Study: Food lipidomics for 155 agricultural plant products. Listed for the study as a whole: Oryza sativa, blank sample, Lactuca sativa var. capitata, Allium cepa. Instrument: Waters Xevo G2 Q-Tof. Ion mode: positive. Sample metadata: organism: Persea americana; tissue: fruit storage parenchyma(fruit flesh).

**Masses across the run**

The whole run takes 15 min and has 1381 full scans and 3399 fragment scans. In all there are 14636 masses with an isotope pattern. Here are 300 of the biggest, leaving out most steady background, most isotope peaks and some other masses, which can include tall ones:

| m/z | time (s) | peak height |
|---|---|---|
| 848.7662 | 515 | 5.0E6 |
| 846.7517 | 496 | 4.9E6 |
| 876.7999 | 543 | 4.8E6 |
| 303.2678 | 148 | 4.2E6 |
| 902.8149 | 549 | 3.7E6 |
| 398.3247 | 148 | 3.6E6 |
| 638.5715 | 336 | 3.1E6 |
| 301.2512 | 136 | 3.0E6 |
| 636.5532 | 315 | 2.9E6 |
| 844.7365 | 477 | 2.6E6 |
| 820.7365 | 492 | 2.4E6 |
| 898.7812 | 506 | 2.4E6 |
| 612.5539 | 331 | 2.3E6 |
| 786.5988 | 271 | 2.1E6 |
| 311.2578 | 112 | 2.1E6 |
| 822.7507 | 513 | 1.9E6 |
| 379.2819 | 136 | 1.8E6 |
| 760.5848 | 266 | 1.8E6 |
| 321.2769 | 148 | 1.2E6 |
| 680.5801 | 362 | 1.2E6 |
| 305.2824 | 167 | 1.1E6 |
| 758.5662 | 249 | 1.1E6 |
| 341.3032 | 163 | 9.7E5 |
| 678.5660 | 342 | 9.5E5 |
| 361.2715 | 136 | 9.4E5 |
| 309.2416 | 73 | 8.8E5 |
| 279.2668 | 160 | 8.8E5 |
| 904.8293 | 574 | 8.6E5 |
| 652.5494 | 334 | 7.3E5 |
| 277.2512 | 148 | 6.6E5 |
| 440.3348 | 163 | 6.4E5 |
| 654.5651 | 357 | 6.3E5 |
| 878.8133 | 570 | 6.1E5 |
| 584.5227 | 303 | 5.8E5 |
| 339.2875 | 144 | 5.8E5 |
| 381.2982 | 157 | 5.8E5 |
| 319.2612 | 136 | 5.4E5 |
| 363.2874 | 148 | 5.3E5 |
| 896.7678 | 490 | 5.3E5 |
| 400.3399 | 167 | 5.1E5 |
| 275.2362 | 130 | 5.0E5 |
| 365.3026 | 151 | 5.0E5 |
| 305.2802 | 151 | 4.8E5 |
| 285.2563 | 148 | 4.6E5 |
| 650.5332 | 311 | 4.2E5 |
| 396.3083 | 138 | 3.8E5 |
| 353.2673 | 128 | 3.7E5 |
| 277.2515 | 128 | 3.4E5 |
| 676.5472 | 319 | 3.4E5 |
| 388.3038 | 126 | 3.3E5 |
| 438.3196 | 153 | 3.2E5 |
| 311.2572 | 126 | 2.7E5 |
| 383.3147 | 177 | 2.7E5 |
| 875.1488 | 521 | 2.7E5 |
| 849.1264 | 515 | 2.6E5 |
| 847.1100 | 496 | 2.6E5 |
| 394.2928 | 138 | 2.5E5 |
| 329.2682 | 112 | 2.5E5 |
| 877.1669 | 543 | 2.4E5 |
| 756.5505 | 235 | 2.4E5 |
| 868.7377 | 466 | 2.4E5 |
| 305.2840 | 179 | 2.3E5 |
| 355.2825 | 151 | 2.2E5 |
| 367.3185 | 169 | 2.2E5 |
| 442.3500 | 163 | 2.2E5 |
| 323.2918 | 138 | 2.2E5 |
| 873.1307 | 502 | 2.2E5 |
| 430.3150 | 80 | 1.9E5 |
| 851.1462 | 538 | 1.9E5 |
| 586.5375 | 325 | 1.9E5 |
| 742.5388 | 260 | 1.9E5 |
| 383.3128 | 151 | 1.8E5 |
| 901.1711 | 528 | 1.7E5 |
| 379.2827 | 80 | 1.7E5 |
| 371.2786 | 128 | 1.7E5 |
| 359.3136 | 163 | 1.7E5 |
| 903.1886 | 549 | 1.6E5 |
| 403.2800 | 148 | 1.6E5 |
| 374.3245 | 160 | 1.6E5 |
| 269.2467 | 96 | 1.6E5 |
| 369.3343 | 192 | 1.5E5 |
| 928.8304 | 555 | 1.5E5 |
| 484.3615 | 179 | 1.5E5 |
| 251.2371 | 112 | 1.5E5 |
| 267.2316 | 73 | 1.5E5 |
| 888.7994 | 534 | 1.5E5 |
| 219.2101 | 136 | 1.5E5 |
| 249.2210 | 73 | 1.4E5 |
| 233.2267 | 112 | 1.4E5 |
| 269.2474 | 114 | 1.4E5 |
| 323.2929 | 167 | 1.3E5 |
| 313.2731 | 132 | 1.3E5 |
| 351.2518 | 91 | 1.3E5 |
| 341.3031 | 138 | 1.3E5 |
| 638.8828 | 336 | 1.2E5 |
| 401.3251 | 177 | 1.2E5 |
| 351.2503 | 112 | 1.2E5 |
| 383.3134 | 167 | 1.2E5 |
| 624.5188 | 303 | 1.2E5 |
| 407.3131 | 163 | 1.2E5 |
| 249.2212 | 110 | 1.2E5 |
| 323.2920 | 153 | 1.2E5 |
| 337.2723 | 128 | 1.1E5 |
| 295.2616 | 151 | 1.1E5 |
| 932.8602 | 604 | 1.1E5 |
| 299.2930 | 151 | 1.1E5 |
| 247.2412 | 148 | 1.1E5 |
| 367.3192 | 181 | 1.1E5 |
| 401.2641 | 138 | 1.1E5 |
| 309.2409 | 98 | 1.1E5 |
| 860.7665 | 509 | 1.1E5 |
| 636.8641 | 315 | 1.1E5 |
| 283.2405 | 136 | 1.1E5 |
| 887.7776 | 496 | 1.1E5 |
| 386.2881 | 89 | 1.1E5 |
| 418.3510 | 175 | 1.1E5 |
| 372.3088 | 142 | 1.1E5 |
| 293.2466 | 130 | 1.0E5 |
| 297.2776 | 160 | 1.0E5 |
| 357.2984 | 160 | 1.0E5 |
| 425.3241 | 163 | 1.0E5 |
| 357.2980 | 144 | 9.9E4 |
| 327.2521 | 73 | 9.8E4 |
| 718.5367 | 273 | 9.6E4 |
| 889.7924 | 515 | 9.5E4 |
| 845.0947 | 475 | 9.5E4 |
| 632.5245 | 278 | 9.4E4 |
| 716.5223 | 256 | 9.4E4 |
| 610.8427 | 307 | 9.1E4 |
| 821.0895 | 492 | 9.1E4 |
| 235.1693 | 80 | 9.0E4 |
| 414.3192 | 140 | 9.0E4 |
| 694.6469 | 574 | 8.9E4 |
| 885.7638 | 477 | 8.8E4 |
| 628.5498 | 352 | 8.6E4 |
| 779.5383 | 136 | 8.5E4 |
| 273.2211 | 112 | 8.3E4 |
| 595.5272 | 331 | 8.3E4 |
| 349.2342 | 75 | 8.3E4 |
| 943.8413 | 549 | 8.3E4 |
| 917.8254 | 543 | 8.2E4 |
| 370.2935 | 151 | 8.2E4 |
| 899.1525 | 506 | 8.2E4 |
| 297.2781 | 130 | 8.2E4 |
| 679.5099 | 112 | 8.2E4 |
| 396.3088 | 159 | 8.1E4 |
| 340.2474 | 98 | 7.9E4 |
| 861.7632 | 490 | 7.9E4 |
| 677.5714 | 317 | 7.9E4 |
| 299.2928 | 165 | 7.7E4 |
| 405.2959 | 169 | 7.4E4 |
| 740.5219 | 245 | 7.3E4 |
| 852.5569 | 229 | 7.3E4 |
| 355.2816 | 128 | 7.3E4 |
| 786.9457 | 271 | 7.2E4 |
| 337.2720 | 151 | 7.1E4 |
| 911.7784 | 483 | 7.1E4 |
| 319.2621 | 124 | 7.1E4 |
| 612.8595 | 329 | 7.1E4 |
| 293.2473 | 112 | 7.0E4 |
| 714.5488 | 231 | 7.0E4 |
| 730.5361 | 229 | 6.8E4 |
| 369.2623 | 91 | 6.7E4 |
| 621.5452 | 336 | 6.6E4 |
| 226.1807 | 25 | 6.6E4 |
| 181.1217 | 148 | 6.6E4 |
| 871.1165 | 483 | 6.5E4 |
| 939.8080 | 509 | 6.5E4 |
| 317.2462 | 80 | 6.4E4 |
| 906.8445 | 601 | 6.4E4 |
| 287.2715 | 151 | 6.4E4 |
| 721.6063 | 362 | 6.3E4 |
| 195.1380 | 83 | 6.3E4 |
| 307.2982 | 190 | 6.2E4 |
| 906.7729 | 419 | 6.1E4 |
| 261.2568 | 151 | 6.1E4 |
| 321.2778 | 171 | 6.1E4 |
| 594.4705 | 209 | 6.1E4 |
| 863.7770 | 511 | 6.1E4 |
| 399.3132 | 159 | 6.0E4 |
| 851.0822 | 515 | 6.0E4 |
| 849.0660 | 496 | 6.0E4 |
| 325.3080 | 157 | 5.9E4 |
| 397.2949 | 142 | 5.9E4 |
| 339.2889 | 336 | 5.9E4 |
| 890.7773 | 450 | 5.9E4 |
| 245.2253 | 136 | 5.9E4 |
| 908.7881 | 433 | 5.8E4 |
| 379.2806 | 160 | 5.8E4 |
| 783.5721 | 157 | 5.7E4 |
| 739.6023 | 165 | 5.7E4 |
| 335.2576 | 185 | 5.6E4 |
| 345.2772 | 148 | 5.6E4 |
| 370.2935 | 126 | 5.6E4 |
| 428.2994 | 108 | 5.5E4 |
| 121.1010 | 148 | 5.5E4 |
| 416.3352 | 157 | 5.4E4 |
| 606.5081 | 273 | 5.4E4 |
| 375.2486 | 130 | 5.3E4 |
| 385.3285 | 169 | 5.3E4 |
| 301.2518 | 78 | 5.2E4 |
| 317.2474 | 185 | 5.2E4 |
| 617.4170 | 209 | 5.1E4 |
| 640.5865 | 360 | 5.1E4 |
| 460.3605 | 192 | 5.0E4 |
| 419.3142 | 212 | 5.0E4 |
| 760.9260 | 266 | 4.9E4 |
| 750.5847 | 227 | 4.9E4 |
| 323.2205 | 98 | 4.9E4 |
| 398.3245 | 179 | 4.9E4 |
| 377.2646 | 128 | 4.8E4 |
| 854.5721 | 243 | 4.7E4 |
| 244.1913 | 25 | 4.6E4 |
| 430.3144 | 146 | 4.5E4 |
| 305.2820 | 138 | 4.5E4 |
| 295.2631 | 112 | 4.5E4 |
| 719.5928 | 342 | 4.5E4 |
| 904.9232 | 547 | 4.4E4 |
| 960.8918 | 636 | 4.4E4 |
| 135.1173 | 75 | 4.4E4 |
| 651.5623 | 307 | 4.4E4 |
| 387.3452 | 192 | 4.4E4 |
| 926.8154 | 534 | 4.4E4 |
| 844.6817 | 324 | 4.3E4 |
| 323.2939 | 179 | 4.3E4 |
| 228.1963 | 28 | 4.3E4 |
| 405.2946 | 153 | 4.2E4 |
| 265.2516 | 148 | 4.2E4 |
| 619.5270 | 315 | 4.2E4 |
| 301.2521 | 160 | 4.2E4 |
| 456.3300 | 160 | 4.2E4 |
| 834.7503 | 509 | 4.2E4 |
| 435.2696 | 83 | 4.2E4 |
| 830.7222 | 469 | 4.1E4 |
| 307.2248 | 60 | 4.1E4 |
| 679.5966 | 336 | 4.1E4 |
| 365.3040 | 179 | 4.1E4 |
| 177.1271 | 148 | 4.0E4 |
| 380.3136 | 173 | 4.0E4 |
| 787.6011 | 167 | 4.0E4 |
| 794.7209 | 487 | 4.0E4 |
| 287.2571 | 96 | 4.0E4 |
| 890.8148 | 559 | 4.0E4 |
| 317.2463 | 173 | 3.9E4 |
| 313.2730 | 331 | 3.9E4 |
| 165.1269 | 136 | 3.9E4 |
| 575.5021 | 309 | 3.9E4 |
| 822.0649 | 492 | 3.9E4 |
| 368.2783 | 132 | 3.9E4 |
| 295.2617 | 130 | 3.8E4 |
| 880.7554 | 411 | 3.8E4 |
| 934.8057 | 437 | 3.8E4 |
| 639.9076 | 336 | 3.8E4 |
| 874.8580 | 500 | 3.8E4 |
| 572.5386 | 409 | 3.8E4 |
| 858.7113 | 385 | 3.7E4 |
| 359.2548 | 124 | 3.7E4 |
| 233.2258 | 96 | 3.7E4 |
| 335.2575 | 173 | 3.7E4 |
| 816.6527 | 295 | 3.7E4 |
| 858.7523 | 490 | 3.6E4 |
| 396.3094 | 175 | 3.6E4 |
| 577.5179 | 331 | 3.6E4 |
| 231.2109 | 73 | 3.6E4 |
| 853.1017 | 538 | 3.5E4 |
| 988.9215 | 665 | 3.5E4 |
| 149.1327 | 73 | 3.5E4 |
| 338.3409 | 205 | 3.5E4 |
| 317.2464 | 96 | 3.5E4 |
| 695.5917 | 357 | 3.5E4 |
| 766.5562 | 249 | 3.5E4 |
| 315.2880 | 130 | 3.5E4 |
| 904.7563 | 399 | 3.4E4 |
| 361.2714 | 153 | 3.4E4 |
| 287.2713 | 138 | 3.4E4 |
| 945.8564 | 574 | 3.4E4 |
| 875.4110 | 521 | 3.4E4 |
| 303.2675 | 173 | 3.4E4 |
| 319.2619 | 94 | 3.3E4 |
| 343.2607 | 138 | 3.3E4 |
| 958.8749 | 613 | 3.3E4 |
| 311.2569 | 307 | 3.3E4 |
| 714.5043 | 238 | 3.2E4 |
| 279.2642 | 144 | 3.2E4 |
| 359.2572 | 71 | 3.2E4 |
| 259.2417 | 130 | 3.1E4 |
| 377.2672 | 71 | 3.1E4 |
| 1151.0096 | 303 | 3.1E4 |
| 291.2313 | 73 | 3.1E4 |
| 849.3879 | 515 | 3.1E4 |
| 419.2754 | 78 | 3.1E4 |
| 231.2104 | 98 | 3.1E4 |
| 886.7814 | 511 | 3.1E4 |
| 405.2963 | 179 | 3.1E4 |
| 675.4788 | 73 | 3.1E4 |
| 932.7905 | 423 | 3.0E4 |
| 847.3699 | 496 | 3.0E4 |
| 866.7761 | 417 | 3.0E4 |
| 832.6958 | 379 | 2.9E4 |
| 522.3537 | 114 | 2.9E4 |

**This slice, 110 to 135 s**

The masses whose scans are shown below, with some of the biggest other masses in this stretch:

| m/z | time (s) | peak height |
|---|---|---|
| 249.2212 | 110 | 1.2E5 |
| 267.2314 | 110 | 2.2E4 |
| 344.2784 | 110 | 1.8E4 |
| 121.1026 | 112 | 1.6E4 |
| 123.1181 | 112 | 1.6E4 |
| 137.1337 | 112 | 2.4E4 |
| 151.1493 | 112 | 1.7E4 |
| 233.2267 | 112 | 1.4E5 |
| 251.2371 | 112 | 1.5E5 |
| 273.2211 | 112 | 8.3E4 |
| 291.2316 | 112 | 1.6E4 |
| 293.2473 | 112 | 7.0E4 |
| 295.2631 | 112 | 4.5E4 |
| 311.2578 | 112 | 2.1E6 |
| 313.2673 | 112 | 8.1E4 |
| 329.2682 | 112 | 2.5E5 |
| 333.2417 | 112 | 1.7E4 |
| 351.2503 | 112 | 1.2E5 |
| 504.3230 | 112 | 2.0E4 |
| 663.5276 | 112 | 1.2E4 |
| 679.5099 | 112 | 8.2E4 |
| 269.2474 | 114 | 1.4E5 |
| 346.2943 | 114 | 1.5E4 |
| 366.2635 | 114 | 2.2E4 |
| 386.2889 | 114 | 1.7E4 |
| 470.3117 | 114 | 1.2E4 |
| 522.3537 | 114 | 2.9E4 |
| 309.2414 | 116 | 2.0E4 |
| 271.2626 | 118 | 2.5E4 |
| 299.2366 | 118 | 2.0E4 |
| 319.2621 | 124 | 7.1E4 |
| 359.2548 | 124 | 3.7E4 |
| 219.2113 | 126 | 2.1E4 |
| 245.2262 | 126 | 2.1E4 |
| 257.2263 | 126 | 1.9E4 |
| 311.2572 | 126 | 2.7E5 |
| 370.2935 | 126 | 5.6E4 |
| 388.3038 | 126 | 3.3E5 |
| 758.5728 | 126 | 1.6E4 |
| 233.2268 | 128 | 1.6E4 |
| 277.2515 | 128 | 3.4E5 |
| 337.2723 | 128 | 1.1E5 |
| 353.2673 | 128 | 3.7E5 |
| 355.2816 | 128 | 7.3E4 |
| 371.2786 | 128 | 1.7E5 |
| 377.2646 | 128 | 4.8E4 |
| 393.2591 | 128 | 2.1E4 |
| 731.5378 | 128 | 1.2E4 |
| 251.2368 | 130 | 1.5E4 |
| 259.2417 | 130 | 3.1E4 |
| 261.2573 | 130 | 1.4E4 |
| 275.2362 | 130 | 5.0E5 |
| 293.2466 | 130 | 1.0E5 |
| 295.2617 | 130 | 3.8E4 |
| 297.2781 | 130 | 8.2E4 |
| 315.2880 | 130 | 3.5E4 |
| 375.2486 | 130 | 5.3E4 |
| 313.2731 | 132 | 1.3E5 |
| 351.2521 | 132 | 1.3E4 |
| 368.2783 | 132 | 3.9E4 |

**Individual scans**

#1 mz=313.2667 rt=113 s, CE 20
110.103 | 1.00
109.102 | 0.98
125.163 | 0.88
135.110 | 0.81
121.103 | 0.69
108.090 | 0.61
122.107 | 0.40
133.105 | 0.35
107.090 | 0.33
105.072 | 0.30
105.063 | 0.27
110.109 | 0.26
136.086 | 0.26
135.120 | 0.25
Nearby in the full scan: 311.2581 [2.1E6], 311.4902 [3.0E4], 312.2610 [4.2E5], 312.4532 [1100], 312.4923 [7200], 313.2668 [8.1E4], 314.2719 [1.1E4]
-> Small ions: 109.102 C8H13+. Formula: undetermined. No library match.

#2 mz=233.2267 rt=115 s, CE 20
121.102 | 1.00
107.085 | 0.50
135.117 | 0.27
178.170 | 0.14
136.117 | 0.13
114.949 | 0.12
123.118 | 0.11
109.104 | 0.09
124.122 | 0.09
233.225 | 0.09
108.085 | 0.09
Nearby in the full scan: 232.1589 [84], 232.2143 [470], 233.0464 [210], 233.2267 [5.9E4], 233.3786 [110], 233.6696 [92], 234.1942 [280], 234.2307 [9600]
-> Ion formula C17H29+; adduct and structure open. May be an in-source fragment.
Fragment ions: 233.225 C17H29+ precursor; 107.085 C8H11+

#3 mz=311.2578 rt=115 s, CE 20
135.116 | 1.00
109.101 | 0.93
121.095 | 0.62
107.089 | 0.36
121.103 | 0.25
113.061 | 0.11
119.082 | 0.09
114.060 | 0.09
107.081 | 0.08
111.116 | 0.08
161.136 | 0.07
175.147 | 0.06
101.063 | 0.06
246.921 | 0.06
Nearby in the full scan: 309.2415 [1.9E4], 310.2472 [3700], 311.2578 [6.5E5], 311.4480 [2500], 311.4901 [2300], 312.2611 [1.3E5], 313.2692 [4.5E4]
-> Ion formula C19H35O3+; adduct and structure open.
Ranked candidates for C19H34O3 [M+H]+: COC(CCC(C)CC=CC(C)=CC(=O)OC(C)C)C(C)C: 0.09; S-Methoprene, COC(C)(C)CCCC(C)CC=CC(C)=CC(=O)OC(C)C: 0.07; something else: 0.84
Fragment ions: 111.116 C8H15+; 109.101 C8H13+

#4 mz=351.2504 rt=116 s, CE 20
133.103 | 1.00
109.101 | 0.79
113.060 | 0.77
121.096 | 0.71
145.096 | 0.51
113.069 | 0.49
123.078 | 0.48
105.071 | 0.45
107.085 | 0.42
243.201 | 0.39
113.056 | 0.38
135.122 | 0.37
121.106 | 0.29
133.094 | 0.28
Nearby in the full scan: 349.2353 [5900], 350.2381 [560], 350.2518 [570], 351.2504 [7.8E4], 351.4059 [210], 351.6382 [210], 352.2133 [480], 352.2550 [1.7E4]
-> Small ions: 109.101 C8H13+, 107.085 C8H11+. Formula: undetermined. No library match.

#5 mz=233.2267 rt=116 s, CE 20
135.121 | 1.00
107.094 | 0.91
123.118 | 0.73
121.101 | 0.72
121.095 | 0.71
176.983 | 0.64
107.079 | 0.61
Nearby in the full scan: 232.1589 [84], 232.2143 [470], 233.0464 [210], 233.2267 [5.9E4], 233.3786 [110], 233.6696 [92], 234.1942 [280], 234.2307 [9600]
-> Ion formula C17H29+; adduct and structure open. May be an in-source fragment. Much of the strong signal is not assigned to this ion.

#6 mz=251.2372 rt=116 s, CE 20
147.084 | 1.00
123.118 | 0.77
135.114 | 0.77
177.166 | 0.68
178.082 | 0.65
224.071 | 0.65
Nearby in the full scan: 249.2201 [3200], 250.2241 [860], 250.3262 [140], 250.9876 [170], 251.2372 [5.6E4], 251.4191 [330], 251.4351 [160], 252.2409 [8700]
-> Best ion formula, uncertain: C17H31O+. This ion alone may not settle the call. Much of the strong signal is not assigned to this ion.

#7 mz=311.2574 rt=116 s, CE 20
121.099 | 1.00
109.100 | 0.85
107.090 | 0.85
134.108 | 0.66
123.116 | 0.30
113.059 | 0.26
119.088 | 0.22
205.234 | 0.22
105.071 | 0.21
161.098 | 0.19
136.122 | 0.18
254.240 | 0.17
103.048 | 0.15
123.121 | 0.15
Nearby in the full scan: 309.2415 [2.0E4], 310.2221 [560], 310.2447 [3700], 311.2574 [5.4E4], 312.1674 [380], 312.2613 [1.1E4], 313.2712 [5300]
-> Best ion formula, uncertain: C19H35O3+. Much of the strong signal is not assigned to this ion.

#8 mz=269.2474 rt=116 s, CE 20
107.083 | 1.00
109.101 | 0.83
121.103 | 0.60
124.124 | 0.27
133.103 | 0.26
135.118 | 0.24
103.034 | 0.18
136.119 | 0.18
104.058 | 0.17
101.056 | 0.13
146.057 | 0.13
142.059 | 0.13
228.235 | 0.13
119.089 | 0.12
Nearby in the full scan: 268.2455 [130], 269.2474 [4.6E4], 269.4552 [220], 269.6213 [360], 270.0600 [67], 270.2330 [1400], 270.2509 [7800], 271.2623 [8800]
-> Best ion formula, uncertain: C17H33O2+. Much of the strong signal is not assigned to this ion.

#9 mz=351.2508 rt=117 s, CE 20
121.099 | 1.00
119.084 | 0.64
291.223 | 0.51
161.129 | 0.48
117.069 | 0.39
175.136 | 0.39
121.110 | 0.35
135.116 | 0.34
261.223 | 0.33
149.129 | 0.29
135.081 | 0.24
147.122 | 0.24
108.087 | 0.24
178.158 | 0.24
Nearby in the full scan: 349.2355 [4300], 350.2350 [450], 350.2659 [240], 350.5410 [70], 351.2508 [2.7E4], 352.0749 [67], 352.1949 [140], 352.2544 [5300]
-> Small ions: 135.081 C9H11O+, 117.069 C9H9+. Formula: undetermined. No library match.

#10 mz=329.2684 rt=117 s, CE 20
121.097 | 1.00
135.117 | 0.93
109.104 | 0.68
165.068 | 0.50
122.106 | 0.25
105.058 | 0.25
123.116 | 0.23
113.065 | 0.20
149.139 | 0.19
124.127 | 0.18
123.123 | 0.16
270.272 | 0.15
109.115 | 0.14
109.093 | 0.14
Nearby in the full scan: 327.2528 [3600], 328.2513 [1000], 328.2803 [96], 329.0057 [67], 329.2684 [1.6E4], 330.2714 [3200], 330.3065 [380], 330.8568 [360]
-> Best ion formula, uncertain: C19H37O4+. This ion alone may not settle the call. Much of the strong signal is not assigned to this ion.

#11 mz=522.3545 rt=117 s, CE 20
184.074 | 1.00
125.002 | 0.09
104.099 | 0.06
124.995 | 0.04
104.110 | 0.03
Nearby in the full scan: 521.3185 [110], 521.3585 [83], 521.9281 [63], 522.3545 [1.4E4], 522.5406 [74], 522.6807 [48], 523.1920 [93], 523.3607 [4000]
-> Ion formula C26H53NO7P+; adduct and structure open. Class: Glycerophospholipids.
Fragment ions: 184.074 C5H15NO4P+

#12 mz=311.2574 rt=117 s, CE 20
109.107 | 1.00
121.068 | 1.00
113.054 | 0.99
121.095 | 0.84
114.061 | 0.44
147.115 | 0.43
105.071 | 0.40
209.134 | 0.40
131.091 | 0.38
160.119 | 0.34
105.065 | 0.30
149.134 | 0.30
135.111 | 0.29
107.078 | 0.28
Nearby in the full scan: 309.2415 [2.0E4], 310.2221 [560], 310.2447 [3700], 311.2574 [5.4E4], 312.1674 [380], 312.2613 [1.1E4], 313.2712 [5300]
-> Best ion formula, uncertain: C19H35O3+. Much of the strong signal is not assigned to this ion.

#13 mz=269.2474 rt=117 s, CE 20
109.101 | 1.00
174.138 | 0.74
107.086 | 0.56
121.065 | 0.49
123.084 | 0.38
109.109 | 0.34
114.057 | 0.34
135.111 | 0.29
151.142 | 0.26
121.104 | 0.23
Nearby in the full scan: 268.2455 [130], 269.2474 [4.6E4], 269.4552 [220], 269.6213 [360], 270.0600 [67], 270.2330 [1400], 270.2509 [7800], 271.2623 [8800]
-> Best ion formula, uncertain: C17H33O2+. Much of the strong signal is not assigned to this ion.

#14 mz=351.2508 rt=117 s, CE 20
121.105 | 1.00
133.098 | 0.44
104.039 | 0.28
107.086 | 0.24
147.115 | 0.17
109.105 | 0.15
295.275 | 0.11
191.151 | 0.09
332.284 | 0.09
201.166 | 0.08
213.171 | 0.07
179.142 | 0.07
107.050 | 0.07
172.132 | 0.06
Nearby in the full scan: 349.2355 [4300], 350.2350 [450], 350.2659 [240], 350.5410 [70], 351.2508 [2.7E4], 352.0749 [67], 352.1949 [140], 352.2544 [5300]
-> Elutes with scan 10, and together they fit one molecule, C19H36O4, as [M+H]+ there and [M+Na]+ here. Going by this scan only: Best ion formula, uncertain: C21H35O4+. This scan alone may not settle the call. Much of the strong signal is not assigned to this ion.

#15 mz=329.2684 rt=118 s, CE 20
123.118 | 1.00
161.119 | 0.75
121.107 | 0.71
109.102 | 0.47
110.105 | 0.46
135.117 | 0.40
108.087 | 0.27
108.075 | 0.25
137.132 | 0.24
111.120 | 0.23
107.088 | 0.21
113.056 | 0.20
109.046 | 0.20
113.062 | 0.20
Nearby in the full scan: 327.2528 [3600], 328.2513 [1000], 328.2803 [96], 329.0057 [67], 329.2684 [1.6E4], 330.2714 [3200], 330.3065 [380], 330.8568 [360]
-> Best ion formula, uncertain: C19H37O4+. This ion alone may not settle the call. Much of the strong signal is not assigned to this ion.

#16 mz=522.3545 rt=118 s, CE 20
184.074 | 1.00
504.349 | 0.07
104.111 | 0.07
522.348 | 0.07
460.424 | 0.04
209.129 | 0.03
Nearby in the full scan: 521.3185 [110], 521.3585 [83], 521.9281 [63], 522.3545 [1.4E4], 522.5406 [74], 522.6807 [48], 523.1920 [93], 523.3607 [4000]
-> Ion formula C26H53NO7P+; adduct and structure open. Class: Glycerophospholipids.
Fragment ions: 184.074 C5H15NO4P+

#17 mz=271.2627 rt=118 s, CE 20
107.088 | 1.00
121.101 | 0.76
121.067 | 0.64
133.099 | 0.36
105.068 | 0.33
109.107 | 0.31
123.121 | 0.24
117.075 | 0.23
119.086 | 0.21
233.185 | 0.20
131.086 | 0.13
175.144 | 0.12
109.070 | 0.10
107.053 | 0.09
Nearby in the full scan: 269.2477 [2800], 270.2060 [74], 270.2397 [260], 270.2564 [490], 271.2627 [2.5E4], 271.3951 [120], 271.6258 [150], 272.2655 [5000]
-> Best ion formula, uncertain: C17H35O2+. The call may need more than this one scan. Much of the strong signal is not assigned to this ion.

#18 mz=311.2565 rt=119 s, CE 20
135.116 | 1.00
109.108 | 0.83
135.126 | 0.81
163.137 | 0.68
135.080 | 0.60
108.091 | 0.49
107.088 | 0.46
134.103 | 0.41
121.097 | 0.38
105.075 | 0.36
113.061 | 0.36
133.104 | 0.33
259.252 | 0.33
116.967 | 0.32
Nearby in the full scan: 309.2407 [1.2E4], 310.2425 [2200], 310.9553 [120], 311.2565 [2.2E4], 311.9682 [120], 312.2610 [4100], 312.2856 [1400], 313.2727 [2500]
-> Best ion formula, uncertain: C19H35O3+. Much of the strong signal is not assigned to this ion.

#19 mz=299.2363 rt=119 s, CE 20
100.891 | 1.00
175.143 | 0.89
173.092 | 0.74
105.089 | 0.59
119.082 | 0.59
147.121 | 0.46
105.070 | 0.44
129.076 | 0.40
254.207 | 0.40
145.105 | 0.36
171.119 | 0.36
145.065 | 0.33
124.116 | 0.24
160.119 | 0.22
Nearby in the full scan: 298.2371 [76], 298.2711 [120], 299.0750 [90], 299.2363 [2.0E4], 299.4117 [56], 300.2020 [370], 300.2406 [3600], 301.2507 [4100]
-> Small ions: 105.070 C8H9+. Formula: undetermined. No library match.

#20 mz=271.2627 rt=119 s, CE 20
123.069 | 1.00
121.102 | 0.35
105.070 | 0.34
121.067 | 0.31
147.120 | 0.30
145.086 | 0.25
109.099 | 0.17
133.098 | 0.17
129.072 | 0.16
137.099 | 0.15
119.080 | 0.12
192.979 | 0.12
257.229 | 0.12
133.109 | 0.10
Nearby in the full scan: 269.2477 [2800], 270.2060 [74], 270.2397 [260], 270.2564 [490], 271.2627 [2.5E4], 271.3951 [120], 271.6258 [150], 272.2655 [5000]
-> Formula: undetermined. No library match.

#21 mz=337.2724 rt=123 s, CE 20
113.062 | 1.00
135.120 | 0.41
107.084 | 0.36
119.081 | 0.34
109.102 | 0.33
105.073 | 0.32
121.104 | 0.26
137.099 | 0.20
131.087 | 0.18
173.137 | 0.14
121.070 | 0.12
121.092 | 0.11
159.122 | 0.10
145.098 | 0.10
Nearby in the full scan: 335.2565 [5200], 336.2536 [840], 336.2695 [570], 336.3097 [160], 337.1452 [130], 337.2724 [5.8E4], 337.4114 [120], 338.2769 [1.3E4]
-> Ion formula C21H37O3+; adduct and structure open. Much of the strong signal is not assigned to this ion.

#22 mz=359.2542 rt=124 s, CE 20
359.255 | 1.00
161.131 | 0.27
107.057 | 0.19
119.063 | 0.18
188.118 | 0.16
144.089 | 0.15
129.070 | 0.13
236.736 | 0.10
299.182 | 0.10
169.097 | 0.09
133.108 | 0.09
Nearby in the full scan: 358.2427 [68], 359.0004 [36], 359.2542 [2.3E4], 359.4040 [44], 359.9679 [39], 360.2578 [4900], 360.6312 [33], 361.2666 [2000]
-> Elutes with scan 21, and together they fit one molecule, C21H36O3, as [M+H]+ there and [M+Na]+ here. That would make the ion C21H36NaO3+.

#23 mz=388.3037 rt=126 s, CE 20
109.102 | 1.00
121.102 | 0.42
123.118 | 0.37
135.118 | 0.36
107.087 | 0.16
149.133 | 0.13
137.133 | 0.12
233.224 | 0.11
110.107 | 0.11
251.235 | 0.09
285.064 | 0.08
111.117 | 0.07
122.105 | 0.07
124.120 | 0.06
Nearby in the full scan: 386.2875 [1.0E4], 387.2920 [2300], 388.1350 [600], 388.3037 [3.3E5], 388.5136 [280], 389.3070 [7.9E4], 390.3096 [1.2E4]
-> Best ion formula, uncertain: C21H42NO5+. This ion alone may not settle the call.

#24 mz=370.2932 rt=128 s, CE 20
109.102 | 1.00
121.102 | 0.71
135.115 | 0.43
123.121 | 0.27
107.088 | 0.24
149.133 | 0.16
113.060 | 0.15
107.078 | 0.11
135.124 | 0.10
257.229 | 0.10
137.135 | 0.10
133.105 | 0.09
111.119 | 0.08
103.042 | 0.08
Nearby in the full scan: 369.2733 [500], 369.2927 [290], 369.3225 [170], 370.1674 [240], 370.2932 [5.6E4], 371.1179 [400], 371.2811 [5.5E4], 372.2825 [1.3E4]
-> Best ion formula, uncertain: C21H40NO4+. This ion alone may not settle the call.
Fragment ions: 149.133 C11H17+; 113.060 C6H9O2+; 109.102 C8H13+

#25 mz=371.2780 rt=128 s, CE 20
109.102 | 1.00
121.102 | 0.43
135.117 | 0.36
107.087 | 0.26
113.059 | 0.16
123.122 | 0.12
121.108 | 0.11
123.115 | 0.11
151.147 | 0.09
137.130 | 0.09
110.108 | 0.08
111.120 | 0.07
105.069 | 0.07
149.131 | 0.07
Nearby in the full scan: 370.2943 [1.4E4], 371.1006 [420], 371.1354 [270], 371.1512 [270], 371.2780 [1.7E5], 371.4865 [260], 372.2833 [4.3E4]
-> Best ion formula, uncertain: C21H39O5+. This scan alone may not settle the call.
Fragment ions: 151.147 C11H19+; 149.131 C11H17+; 113.059 C6H9O2+; 109.102 C8H13+

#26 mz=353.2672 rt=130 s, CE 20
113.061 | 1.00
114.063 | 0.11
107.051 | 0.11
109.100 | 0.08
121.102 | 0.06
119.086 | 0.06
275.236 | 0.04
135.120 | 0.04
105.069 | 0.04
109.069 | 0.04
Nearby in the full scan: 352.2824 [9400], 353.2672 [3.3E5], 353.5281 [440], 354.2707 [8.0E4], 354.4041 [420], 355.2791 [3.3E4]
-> Ion formula C21H37O4+; adduct and structure open. This ion alone may not settle the call.

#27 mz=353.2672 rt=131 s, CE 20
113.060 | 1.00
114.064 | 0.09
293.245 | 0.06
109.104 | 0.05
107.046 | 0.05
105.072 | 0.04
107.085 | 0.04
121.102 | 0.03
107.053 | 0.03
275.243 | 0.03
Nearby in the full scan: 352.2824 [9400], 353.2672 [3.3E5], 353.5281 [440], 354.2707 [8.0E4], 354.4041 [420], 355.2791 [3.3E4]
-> Ion formula C21H37O4+; adduct and structure open. This ion alone may not settle the call.
Fragment ions: 113.060 C6H9O2+

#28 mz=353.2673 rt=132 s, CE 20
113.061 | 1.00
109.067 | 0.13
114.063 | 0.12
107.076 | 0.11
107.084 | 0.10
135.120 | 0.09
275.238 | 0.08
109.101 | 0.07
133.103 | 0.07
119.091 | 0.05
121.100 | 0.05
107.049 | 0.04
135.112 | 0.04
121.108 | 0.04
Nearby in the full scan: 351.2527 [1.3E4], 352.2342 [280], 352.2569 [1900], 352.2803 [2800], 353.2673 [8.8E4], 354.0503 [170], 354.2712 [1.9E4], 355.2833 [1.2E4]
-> Best ion formula, uncertain: C21H37O4+. This scan alone may not settle the call.
Fragment ions: 275.238 C19H31O+; 113.061 C6H9O2+; 109.101 C8H13+

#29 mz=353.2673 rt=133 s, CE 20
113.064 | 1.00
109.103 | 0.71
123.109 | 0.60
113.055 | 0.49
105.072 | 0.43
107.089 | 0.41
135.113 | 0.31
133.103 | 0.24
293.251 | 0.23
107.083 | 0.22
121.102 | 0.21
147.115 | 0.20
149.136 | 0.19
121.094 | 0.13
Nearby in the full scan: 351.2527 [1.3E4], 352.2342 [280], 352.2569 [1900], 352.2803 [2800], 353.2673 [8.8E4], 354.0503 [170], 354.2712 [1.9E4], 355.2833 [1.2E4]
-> Best ion formula, uncertain: C21H37O4+. Much of the strong signal is not assigned to this ion.

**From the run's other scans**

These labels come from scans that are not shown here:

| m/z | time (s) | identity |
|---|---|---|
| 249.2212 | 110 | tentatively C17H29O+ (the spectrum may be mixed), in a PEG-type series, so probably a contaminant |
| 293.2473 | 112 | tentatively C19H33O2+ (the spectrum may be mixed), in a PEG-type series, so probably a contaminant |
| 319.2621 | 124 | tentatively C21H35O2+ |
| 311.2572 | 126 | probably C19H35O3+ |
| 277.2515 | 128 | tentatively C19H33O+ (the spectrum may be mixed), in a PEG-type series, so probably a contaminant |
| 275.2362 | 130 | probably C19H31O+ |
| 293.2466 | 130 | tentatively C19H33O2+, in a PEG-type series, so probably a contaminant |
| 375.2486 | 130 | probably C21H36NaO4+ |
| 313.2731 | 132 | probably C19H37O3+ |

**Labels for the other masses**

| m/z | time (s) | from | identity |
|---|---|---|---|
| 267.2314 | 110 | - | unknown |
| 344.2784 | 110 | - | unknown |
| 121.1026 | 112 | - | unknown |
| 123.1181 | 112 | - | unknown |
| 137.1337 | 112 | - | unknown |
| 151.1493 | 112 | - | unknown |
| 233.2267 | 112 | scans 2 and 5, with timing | probably [M+H-2H2O]+ of the molecule that gives 269.2474 (tentatively C17H32O2) |
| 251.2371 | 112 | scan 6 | tentatively C17H31O+ (the spectrum may be mixed), in a PEG-type series, so probably a contaminant |
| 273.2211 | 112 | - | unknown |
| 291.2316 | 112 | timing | probably [M+Na]+ of the molecule that gives 269.2474 (tentatively C17H32O2) |
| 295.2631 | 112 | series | likely an ethoxylated polymer, one of a series 44.026 Da apart in neutral mass |
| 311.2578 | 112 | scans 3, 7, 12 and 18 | C19H35O3+ |
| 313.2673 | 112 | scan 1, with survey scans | probably an isotope peak of 311.2578 |
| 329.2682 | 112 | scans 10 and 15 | tentatively C19H37O4+ (the spectrum may be mixed), which with 346.2943 and 679.5099 fits [M+H]+ of C19H36O4 |
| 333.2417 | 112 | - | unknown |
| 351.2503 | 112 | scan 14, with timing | tentatively C21H35O4+ (the spectrum may be mixed), though it may just be [M+Na]+ of the molecule that gives 329.2682 (tentatively C19H36O4) |
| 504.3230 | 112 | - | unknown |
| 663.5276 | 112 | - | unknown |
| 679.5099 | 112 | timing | probably [2M+Na]+ of the molecule that gives 329.2682 (tentatively C19H36O4) |
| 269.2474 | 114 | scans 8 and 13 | tentatively C17H33O2+ (the spectrum may be mixed), which with 291.2316 and 233.2267 fits [M+H]+ of C17H32O2 |
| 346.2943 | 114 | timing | probably [M+NH4]+ of the molecule that gives 329.2682 (tentatively C19H36O4) |
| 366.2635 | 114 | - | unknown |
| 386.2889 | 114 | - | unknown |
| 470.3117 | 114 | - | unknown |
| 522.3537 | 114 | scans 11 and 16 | C26H53NO7P+ |
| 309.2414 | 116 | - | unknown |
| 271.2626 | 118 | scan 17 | tentatively C17H35O2+ (the spectrum may be mixed) |
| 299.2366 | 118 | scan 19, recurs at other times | unknown (perhaps background, or a peak's tail) |
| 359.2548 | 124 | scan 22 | probably C21H36NaO3+ |
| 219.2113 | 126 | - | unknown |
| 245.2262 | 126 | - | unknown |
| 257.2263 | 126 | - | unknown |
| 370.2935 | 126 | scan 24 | tentatively C21H40NO4+ |
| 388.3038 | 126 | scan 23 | tentatively C21H42NO5+ |
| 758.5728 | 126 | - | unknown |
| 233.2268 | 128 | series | likely an ethoxylated polymer, one of a series 44.026 Da apart in neutral mass |
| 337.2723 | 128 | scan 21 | probably C21H37O3+ (the spectrum may be mixed), in a PEG-type series, so probably a contaminant |
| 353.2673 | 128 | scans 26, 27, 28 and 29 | probably C21H37O4+ |
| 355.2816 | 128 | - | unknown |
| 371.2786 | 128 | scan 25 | tentatively C21H39O5+ |
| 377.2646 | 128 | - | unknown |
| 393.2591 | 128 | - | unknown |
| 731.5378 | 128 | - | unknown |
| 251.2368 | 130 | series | likely an ethoxylated polymer, one of a series 44.026 Da apart in neutral mass |
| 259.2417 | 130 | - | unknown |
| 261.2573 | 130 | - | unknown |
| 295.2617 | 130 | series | likely an ethoxylated polymer, one of a series 44.026 Da apart in neutral mass |
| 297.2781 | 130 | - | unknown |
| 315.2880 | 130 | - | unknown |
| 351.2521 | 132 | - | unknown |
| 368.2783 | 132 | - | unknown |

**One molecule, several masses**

- At 112 s, 3 masses probably come from one molecule, C19H36O4: 329.2682 [M+H]+, 346.2943 [M+NH4]+ and 679.5099 [2M+Na]+.
- At 114 s, 3 masses probably come from one molecule, C17H32O2: 269.2474 [M+H]+, 291.2316 [M+Na]+ and 233.2267 [M+H-2H2O]+.